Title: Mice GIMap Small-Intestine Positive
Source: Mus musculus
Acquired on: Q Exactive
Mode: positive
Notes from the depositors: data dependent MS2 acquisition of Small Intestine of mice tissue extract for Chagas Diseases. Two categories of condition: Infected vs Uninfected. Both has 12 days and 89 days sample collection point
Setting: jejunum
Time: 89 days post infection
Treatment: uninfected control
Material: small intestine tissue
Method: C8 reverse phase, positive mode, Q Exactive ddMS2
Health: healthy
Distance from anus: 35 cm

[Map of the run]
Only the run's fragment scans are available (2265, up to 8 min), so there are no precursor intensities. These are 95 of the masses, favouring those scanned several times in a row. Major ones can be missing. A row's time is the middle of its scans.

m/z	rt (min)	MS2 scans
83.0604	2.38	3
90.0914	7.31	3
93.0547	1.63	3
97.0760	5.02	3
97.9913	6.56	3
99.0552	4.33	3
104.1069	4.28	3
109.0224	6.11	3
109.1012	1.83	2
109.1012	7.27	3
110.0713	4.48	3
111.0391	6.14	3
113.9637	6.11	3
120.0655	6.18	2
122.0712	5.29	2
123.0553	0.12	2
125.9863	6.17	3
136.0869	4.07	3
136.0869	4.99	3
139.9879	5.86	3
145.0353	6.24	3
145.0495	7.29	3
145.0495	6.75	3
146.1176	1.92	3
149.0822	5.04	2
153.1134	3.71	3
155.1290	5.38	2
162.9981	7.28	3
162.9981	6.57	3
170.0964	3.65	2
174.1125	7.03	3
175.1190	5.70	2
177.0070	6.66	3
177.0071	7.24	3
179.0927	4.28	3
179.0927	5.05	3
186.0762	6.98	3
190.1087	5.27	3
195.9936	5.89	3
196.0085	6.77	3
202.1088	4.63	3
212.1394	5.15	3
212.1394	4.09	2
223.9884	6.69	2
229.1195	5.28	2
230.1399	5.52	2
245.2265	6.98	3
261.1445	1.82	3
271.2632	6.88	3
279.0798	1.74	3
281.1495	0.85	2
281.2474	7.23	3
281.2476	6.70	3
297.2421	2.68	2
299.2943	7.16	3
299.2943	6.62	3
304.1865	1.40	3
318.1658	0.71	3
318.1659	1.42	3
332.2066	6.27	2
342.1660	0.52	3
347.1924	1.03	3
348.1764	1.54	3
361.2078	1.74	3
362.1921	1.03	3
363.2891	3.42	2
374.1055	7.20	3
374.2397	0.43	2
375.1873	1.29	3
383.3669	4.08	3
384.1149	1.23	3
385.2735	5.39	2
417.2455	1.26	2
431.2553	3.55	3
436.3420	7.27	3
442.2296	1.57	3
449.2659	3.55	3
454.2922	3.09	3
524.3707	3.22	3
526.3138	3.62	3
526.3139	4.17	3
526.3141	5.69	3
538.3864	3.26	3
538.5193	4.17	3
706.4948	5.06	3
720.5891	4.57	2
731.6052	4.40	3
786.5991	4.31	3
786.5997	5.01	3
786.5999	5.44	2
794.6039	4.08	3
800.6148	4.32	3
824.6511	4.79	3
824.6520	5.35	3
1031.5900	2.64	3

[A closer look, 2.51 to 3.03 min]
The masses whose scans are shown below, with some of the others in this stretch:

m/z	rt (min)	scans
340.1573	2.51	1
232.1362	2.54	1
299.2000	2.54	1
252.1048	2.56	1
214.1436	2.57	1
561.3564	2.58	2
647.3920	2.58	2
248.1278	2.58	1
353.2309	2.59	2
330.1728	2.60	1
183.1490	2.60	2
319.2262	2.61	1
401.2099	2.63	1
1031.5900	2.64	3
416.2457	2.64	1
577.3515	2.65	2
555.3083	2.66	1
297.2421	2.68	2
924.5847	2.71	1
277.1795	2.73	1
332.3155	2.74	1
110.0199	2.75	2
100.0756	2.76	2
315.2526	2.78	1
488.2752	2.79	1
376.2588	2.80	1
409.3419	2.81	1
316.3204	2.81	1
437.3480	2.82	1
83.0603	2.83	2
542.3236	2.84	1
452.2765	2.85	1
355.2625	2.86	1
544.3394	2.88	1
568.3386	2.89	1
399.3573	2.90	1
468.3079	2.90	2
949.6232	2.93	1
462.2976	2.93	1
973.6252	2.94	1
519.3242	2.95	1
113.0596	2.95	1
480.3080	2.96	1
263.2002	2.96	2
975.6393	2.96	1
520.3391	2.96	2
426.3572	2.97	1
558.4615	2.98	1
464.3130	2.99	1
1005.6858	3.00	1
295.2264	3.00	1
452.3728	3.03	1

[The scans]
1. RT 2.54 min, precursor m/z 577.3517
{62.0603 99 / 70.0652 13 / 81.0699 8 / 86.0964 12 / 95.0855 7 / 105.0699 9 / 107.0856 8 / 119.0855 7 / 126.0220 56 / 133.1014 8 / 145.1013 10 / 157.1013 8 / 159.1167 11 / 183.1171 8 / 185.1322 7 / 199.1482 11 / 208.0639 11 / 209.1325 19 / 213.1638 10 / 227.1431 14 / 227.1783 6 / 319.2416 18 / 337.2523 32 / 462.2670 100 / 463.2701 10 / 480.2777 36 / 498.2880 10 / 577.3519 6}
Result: Tentative composition C28H53N2O8S+. Confidence 0.69.
Assigned peaks: 62.0603: C2H8NO+ | 70.0652: C4H8N+ | 81.0699: C6H9+ | 86.0964: C5H12N+ | 95.0855: C7H11+ | 105.0699: C8H9+ | 107.0856: C8H11+ | 119.0855: C9H11+ | 126.0220: C2H8NO3S+ | 133.1014: C10H13+ | 145.1013: C11H13+ | 157.1013: C12H13+ | 159.1167: C12H15+ | 183.1171: C14H15+ | 185.1322: C14H17+ | 199.1482: C15H19+ | 208.0639: C7H14NO4S+ | 213.1638: C16H21+ | 227.1431: C16H19O+ | 319.2416: C16H35N2O2S+ | 337.2523: C16H37N2O3S+ | 462.2670: C26H40NO4S+ | 480.2777: C26H42NO5S+ | 498.2880: C26H44NO6S+ | 577.3519: precursor
Ranked candidates for C28H49NO8S [M+NH4]+: CC(CCC(=O)NCCS(=O)(=O)O)C1CCC2C3C(O)CC4CC(OCCO)CCC4(C)C3CC(O)C12C (in silico) 12% | not listed 88%

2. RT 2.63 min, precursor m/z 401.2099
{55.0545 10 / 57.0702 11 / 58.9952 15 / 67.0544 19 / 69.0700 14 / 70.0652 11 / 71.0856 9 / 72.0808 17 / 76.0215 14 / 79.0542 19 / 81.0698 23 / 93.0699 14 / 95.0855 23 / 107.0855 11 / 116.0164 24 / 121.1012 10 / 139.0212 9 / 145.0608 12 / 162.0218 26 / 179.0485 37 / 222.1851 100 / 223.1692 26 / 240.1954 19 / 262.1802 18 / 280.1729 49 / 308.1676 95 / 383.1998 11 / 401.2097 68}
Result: Likely formula C19H32N2O5S ([M+H]+, ion C19H33N2O5S+). Confidence 0.75. Class: Carboxylic acids and derivatives. A better scan would help confirm this.
Assigned peaks: 55.0545: C4H7+ | 57.0702: C4H9+ | 58.9952: C2H3S+ | 67.0544: C5H7+ | 69.0700: C5H9+ | 70.0652: C4H8N+ | 71.0856: C5H11+ | 72.0808: C4H10N+ | 76.0215: C2H6NS+ | 79.0542: C6H7+ | 81.0698: C6H9+ | 93.0699: C7H9+ | 95.0855: C7H11+ | 107.0855: C8H11+ | 116.0164: C4H6NOS+ | 121.1012: C9H13+ | 139.0212: C7H7OS+ | 145.0608: C5H9N2O3+ | 162.0218: C5H8NO3S+ | 222.1851: C14H24NO+ loss of C5H9NO4S | 223.1692: C14H23O2+ loss of C5H10N2O3S | 240.1954: C14H26NO2+ loss of C5H7NO3S | 262.1802: C16H24NO2+ loss of C3H9NO3S | 280.1729: C16H26NOS+ loss of C3H7NO4 | 308.1676: C17H26NO2S+ loss of C2H7NO3 | 383.1998: C19H31N2O4S+ loss of H2O | 401.2097: precursor

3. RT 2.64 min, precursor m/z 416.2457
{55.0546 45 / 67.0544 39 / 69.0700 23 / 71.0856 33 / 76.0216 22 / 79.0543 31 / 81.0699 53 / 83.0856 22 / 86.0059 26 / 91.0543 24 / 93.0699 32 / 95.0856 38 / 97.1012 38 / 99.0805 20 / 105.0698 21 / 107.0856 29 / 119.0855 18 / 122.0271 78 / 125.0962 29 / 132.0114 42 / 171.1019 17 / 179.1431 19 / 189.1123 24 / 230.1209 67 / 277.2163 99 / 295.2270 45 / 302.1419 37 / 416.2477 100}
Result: Likely formula C21H37NO5S ([M+H]+, ion C21H38NO5S+). Confidence 0.75.
Assigned peaks: 55.0546: C4H7+ | 67.0544: C5H7+ | 69.0700: C5H9+ | 71.0856: C5H11+ | 76.0216: C2H6NS+ | 79.0543: C6H7+ | 81.0699: C6H9+ | 83.0856: C6H11+ | 86.0059: C3H4NS+ | 91.0543: C7H7+ | 93.0699: C7H9+ | 95.0856: C7H11+ | 97.1012: C7H13+ | 99.0805: C6H11O+ | 105.0698: C8H9+ | 107.0856: C8H11+ | 119.0855: C9H11+ | 122.0271: C3H8NO2S+ | 125.0962: C8H13O+ | 132.0114: C4H6NO2S+ | 171.1019: C9H15O3+ | 179.1431: C12H19O+ | 189.1123: C9H17O4+ | 230.1209: C11H20NO2S+ loss of C10H18O3 | 277.2163: C18H29O2+ loss of C3H9NO3S | 295.2270: C18H31O3+ loss of C3H7NO2S | 302.1419: C14H24NO4S+ loss of C7H14O | 416.2477: precursor

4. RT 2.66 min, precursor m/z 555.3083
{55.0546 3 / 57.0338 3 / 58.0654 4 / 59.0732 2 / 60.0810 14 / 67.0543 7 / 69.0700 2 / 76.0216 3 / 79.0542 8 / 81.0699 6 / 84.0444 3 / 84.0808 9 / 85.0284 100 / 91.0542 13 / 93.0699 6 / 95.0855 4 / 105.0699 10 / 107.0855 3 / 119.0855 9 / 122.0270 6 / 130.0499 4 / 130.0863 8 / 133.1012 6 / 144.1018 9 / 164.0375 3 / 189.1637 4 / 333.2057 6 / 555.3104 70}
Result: Tentative composition C26H48N2NaO7S+. This ion alone may not settle the call. Confidence 0.55.
Assigned peaks: 58.0654: C3H8N+ | 60.0810: C3H10N+ | 67.0543: C5H7+ | 79.0542: C6H7+ | 81.0699: C6H9+ | 84.0808: C5H10N+ | 85.0284: C4H5O2+ | 91.0542: C7H7+ | 93.0699: C7H9+ | 95.0855: C7H11+ | 105.0699: C8H9+ | 119.0855: C9H11+ | 122.0270: C3H8NO2S+ | 130.0499: C5H8NO3+ | 130.0863: C6H12NO2+ | 133.1012: C10H13+ | 144.1018: C7H14NO2+ | 555.3104: precursor

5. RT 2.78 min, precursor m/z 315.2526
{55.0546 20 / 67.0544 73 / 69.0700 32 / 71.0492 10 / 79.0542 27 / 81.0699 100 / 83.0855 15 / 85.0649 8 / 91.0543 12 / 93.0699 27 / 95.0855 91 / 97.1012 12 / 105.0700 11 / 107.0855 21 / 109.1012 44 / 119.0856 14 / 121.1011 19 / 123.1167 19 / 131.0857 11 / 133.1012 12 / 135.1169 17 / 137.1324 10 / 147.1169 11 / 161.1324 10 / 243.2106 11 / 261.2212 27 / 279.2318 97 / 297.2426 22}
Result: Tentatively the lipid FA 18:1;O2 (C18H34O4, [M+H]+). Confidence 0.54.
Assigned peaks: 55.0546: C4H7+ | 67.0544: C5H7+ | 69.0700: C5H9+ | 71.0492: C4H7O+ | 79.0542: C6H7+ | 81.0699: C6H9+ | 83.0855: C6H11+ | 85.0649: C5H9O+ | 91.0543: C7H7+ | 93.0699: C7H9+ | 95.0855: C7H11+ | 97.1012: C7H13+ | 105.0700: C8H9+ | 107.0855: C8H11+ | 109.1012: C8H13+ | 119.0856: C9H11+ | 121.1011: C9H13+ | 123.1167: C9H15+ loss of C9H20O4 | 131.0857: C10H11+ | 133.1012: C10H13+ | 135.1169: C10H15+ | 137.1324: C10H17+ loss of C8H18O4 | 147.1169: C11H15+ | 161.1324: C12H17+ | 243.2106: C18H27+ | 261.2212: C18H29O+ loss of 3 H2O | 279.2318: C18H31O2+ loss of 2 H2O | 297.2426: C18H33O3+ loss of H2O

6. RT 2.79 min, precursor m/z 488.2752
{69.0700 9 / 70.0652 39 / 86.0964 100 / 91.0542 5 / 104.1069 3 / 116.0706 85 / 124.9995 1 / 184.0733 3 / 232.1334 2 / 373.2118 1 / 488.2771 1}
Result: Tentative composition C26H38N3O6+. Confidence 0.88. Class: Carboxylic acids and derivatives.
Assigned peaks: 69.0700: C5H9+ | 70.0652: C4H8N+ | 86.0964: C5H12N+ | 91.0542: C7H7+ | 116.0706: C5H10NO2+ | 488.2771: precursor

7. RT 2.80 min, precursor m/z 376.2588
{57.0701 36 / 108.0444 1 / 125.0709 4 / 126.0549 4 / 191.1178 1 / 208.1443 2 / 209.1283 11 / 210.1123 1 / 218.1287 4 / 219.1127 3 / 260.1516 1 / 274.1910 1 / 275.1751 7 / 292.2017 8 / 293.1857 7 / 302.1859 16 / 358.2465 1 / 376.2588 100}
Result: Likely CC(C)(C)C(=O)Nc1cc(NC(=O)C(C)(C)C)cc(NC(=O)C(C)(C)C)c1 (C21H33N3O3, [M+H]+). Confidence 0.75. Class: Benzene and substituted derivatives.
Assigned peaks: 57.0701: C4H9+ | 125.0709: C6H9N2O+ | 126.0549: C6H8NO2+ | 208.1443: C11H18N3O+ loss of C10H16O2 | 209.1283: C11H17N2O2+ loss of C10H17NO | 218.1287: C12H16N3O+ loss of C9H18O2 | 219.1127: C12H15N2O2+ loss of C9H19NO | 275.1751: C16H23N2O2+ loss of C5H11NO | 292.2017: C16H26N3O2+ loss of C5H8O | 293.1857: C16H25N2O3+ loss of C5H9N | 302.1859: C17H24N3O2+ loss of C4H10O | 376.2588: precursor
Ranked candidates for C21H33N3O3 [M+H]+: CC(C)(C)C(=O)Nc1cc(NC(=O)C(C)(C)C)cc(NC(=O)C(C)(C)C)c1 75% | not listed 25%

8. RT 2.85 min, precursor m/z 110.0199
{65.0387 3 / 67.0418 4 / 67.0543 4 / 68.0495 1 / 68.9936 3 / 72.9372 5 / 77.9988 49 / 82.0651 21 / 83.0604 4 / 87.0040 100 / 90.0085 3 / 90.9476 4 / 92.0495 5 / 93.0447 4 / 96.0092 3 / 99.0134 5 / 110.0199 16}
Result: Not annotated.

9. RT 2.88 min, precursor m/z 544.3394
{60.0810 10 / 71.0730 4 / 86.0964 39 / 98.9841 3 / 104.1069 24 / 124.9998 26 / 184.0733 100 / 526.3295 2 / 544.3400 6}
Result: Tentative composition C26H52NNaO7P+. Confidence 0.86. Class: Glycerophospholipids. This ion alone may not settle the call.
Assigned peaks: 60.0810: C3H10N+ | 86.0964: C5H12N+ | 104.1069: C5H14NO+ | 544.3400: precursor

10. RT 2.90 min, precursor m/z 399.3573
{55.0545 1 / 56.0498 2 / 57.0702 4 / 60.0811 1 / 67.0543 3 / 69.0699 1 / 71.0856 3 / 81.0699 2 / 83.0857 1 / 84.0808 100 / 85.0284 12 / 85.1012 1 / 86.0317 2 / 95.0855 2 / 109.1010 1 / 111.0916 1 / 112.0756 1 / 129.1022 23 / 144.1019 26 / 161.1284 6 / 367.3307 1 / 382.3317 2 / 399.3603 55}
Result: [M+H]+ of C23H46N2O3; a weak lead is methyl (2S)-6-amino-2-(hexadecanoylamino)hexanoate, CCCCCCCCCCCCCCCC(=O)NC(CCCCN)C(=O)OC or something close to it. Confidence 0.68. Class: Carboxylic acids and derivatives.
Assigned peaks: 57.0702: C4H9+ | 84.0808: C5H10N+ | 85.0284: C4H5O2+ | 129.1022: C6H13N2O+ | 144.1019: C7H14NO2+ | 161.1284: C7H17N2O2+ | 399.3603: precursor

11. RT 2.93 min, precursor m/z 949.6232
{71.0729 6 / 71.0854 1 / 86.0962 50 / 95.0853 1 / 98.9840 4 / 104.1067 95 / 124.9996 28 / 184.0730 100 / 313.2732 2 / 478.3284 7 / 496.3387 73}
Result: Fragments with one fitting formula: 104.1067 C5H14NO+, 86.0962 C5H12N+.

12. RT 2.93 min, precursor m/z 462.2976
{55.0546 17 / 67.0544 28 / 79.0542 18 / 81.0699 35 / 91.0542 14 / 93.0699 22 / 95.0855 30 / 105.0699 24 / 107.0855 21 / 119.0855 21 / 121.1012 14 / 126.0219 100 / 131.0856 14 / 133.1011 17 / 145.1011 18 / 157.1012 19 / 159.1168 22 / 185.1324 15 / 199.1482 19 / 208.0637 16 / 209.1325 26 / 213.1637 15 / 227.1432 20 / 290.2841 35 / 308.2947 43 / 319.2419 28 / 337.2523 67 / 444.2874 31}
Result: Composition C23H45NO6P+; not identified further. This ion alone may not settle the call. Confidence 0.96.
Assigned peaks: 55.0546: C4H7+ | 67.0544: C5H7+ | 79.0542: C6H7+ | 81.0699: C6H9+ | 91.0542: C7H7+ | 93.0699: C7H9+ | 95.0855: C7H11+ | 105.0699: C8H9+ | 107.0855: C8H11+ | 119.0855: C9H11+ | 121.1012: C9H13+ | 131.0856: C10H11+ | 133.1011: C10H13+ | 145.1011: C11H13+ | 157.1012: C12H13+ | 159.1168: C12H15+ | 185.1324: C14H17+ | 199.1482: C15H19+ | 209.1325: C16H17+ | 213.1637: C16H21+ | 227.1432: C16H19O+ | 290.2841: C20H36N+ loss of C3H9O6P | 308.2947: C20H38NO+ loss of C3H7O5P | 444.2874: C23H43NO5P+ loss of H2O

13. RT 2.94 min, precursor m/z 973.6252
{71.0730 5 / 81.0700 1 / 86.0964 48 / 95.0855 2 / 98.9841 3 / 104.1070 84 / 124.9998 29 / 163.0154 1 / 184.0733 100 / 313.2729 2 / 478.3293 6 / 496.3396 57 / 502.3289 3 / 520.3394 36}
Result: Fragments with one fitting formula: 104.1070 C5H14NO+, 86.0964 C5H12N+.

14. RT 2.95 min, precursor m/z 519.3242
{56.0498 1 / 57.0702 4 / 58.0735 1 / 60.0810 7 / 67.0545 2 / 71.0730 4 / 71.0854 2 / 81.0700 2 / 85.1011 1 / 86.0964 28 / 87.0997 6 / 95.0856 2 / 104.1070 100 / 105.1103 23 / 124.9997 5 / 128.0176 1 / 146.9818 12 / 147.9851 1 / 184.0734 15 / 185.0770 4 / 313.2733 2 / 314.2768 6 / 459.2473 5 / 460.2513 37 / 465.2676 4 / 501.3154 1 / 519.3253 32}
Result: Tentatively the lipid LPC 16:0 (C24H50NO7P, [M+Na]+). What was isolated is the M+1 isotope of that ion. Confidence 0.65.

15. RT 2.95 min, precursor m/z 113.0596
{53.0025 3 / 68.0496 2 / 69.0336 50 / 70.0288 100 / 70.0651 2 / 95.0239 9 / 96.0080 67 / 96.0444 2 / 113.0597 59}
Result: Composition C6H9O2+; not identified further.

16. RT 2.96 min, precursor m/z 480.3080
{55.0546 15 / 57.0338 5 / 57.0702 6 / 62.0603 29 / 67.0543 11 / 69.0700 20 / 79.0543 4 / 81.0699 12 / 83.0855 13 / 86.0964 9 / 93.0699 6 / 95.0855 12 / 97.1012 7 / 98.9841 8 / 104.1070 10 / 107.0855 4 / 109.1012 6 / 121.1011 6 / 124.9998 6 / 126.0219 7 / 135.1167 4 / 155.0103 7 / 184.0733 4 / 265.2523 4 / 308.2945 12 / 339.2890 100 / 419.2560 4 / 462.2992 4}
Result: Level 3: LPE 18:1 | C23H46NO7P | [M+H]+. Double-bond position and branching are not determined.
Assigned peaks: 55.0546: C4H7+ | 57.0338: C3H5O+ | 57.0702: C4H9+ | 62.0603: C2H8NO+ | 67.0543: C5H7+ | 69.0700: C5H9+ | 79.0543: C6H7+ | 81.0699: C6H9+ | 83.0855: C6H11+ | 93.0699: C7H9+ | 95.0855: C7H11+ | 97.1012: C7H13+ | 98.9841: H4O4P+ | 107.0855: C8H11+ | 109.1012: C8H13+ | 121.1011: C9H13+ | 135.1167: C10H15+ | 155.0103: C3H8O5P+ | 265.2523: C18H33O+ | 308.2945: C20H38NO+ loss of C3H9O6P | 339.2890: C21H39O3+ loss of C2H8NO4P | 462.2992: C23H45NO6P+ loss of H2O

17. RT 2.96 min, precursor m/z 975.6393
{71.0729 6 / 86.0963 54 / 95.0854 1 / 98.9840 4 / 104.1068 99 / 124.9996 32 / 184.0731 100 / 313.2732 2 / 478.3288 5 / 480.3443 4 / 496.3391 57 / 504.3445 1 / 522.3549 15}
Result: Fragments with one fitting formula: 104.1068 C5H14NO+, 86.0963 C5H12N+.

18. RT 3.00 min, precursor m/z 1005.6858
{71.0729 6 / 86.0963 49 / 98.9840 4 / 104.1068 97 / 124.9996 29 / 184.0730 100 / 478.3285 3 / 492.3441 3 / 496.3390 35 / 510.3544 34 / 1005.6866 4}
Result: Fragments with one fitting formula: 104.1068 C5H14NO+, 86.0963 C5H12N+.

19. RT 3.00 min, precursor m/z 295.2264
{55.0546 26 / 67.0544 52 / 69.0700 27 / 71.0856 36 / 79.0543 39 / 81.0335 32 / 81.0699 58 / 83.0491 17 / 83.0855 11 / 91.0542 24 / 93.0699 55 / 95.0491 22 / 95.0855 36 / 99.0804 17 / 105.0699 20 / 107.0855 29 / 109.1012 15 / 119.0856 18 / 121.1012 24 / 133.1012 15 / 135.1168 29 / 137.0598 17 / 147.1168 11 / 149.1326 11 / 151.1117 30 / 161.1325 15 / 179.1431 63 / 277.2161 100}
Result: Tentatively the lipid FA 18:3;O (C18H30O3, [M+H]+). Confidence 0.55.
Assigned peaks: 55.0546: C4H7+ | 67.0544: C5H7+ | 69.0700: C5H9+ | 71.0856: C5H11+ | 79.0543: C6H7+ | 81.0335: C5H5O+ | 81.0699: C6H9+ | 83.0491: C5H7O+ | 83.0855: C6H11+ | 91.0542: C7H7+ | 93.0699: C7H9+ | 95.0491: C6H7O+ | 95.0855: C7H11+ | 99.0804: C6H11O+ loss of C12H20O2 | 105.0699: C8H9+ loss of C10H22O3 | 107.0855: C8H11+ loss of C10H20O3 | 109.1012: C8H13+ loss of C10H18O3 | 119.0856: C9H11+ loss of C9H20O3 | 121.1012: C9H13+ loss of C9H18O3 | 133.1012: C10H13+ loss of C8H18O3 | 135.1168: C10H15+ loss of C8H16O3 | 137.0598: C8H9O2+ loss of C10H22O | 147.1168: C11H15+ loss of C7H16O3 | 149.1326: C11H17+ loss of C7H14O3 | 151.1117: C10H15O+ loss of C8H16O2 | 161.1325: C12H17+ loss of C6H14O3 | 179.1431: C12H19O+ loss of C6H12O2 | 277.2161: C18H29O2+ loss of H2O

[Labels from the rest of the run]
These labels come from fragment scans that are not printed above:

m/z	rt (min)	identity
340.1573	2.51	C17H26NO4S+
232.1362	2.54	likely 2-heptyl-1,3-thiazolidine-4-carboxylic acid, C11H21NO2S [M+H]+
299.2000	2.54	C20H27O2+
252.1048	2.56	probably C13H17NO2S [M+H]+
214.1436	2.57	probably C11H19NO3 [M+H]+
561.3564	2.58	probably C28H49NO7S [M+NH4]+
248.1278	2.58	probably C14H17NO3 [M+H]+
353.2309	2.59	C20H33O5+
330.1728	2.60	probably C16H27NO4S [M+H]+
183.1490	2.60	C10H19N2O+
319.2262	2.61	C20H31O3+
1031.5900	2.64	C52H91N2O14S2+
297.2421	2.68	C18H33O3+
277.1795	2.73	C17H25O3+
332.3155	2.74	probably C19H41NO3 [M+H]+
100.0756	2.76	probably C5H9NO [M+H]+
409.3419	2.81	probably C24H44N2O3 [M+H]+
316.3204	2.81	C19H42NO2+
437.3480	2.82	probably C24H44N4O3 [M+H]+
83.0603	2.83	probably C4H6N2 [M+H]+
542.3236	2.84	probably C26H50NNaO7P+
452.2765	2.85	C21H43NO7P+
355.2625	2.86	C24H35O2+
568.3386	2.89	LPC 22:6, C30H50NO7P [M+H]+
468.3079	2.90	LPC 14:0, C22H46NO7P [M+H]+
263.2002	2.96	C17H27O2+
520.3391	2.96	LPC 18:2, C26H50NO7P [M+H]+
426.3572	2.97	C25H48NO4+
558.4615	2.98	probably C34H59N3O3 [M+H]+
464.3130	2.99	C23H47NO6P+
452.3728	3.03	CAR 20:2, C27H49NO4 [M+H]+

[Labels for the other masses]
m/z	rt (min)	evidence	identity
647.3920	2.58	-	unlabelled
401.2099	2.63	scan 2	probably C19H32N2O5S [M+H]+
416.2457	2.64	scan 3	probably C21H37NO5S [M+H]+
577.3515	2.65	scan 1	tentatively C28H53N2O8S+
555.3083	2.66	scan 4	tentatively C26H48N2NaO7S+
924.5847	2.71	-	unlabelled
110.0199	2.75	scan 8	unlabelled
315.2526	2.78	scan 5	tentatively FA 18:1;O2, C18H34O4 [M+H]+
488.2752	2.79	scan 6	tentatively C26H38N3O6+
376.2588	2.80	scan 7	likely CC(C)(C)C(=O)Nc1cc(NC(=O)C(C)(C)C)cc(NC(=O)C(C)(C)C)c1, C21H33N3O3 [M+H]+, usually a lab contaminant
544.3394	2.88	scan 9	tentatively C26H52NNaO7P+
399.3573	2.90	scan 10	tentatively methyl (2S)-6-amino-2-(hexadecanoylamino)hexanoate or an isomer, C23H46N2O3 [M+H]+
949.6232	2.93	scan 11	unlabelled
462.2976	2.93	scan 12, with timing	probably [M+H-H2O]+ of the molecule that gives 480.3080 (LPE 18:1)
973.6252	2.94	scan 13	unlabelled
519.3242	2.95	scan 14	perhaps an isotope peak of C24H50NNaO7P+
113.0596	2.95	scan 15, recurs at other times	probably C6H9O2+ (perhaps background, or a peak's tail)
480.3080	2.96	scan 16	LPE 18:1, C23H46NO7P [M+H]+
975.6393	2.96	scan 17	unlabelled
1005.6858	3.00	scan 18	unlabelled
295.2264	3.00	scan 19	tentatively FA 18:3;O, C18H30O3 [M+H]+

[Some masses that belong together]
- At 2.96 min, 2 masses probably come from one molecule, LPE 18:1 (C23H46NO7P): 480.3080 [M+H]+ and 462.2976 [M+H-H2O]+.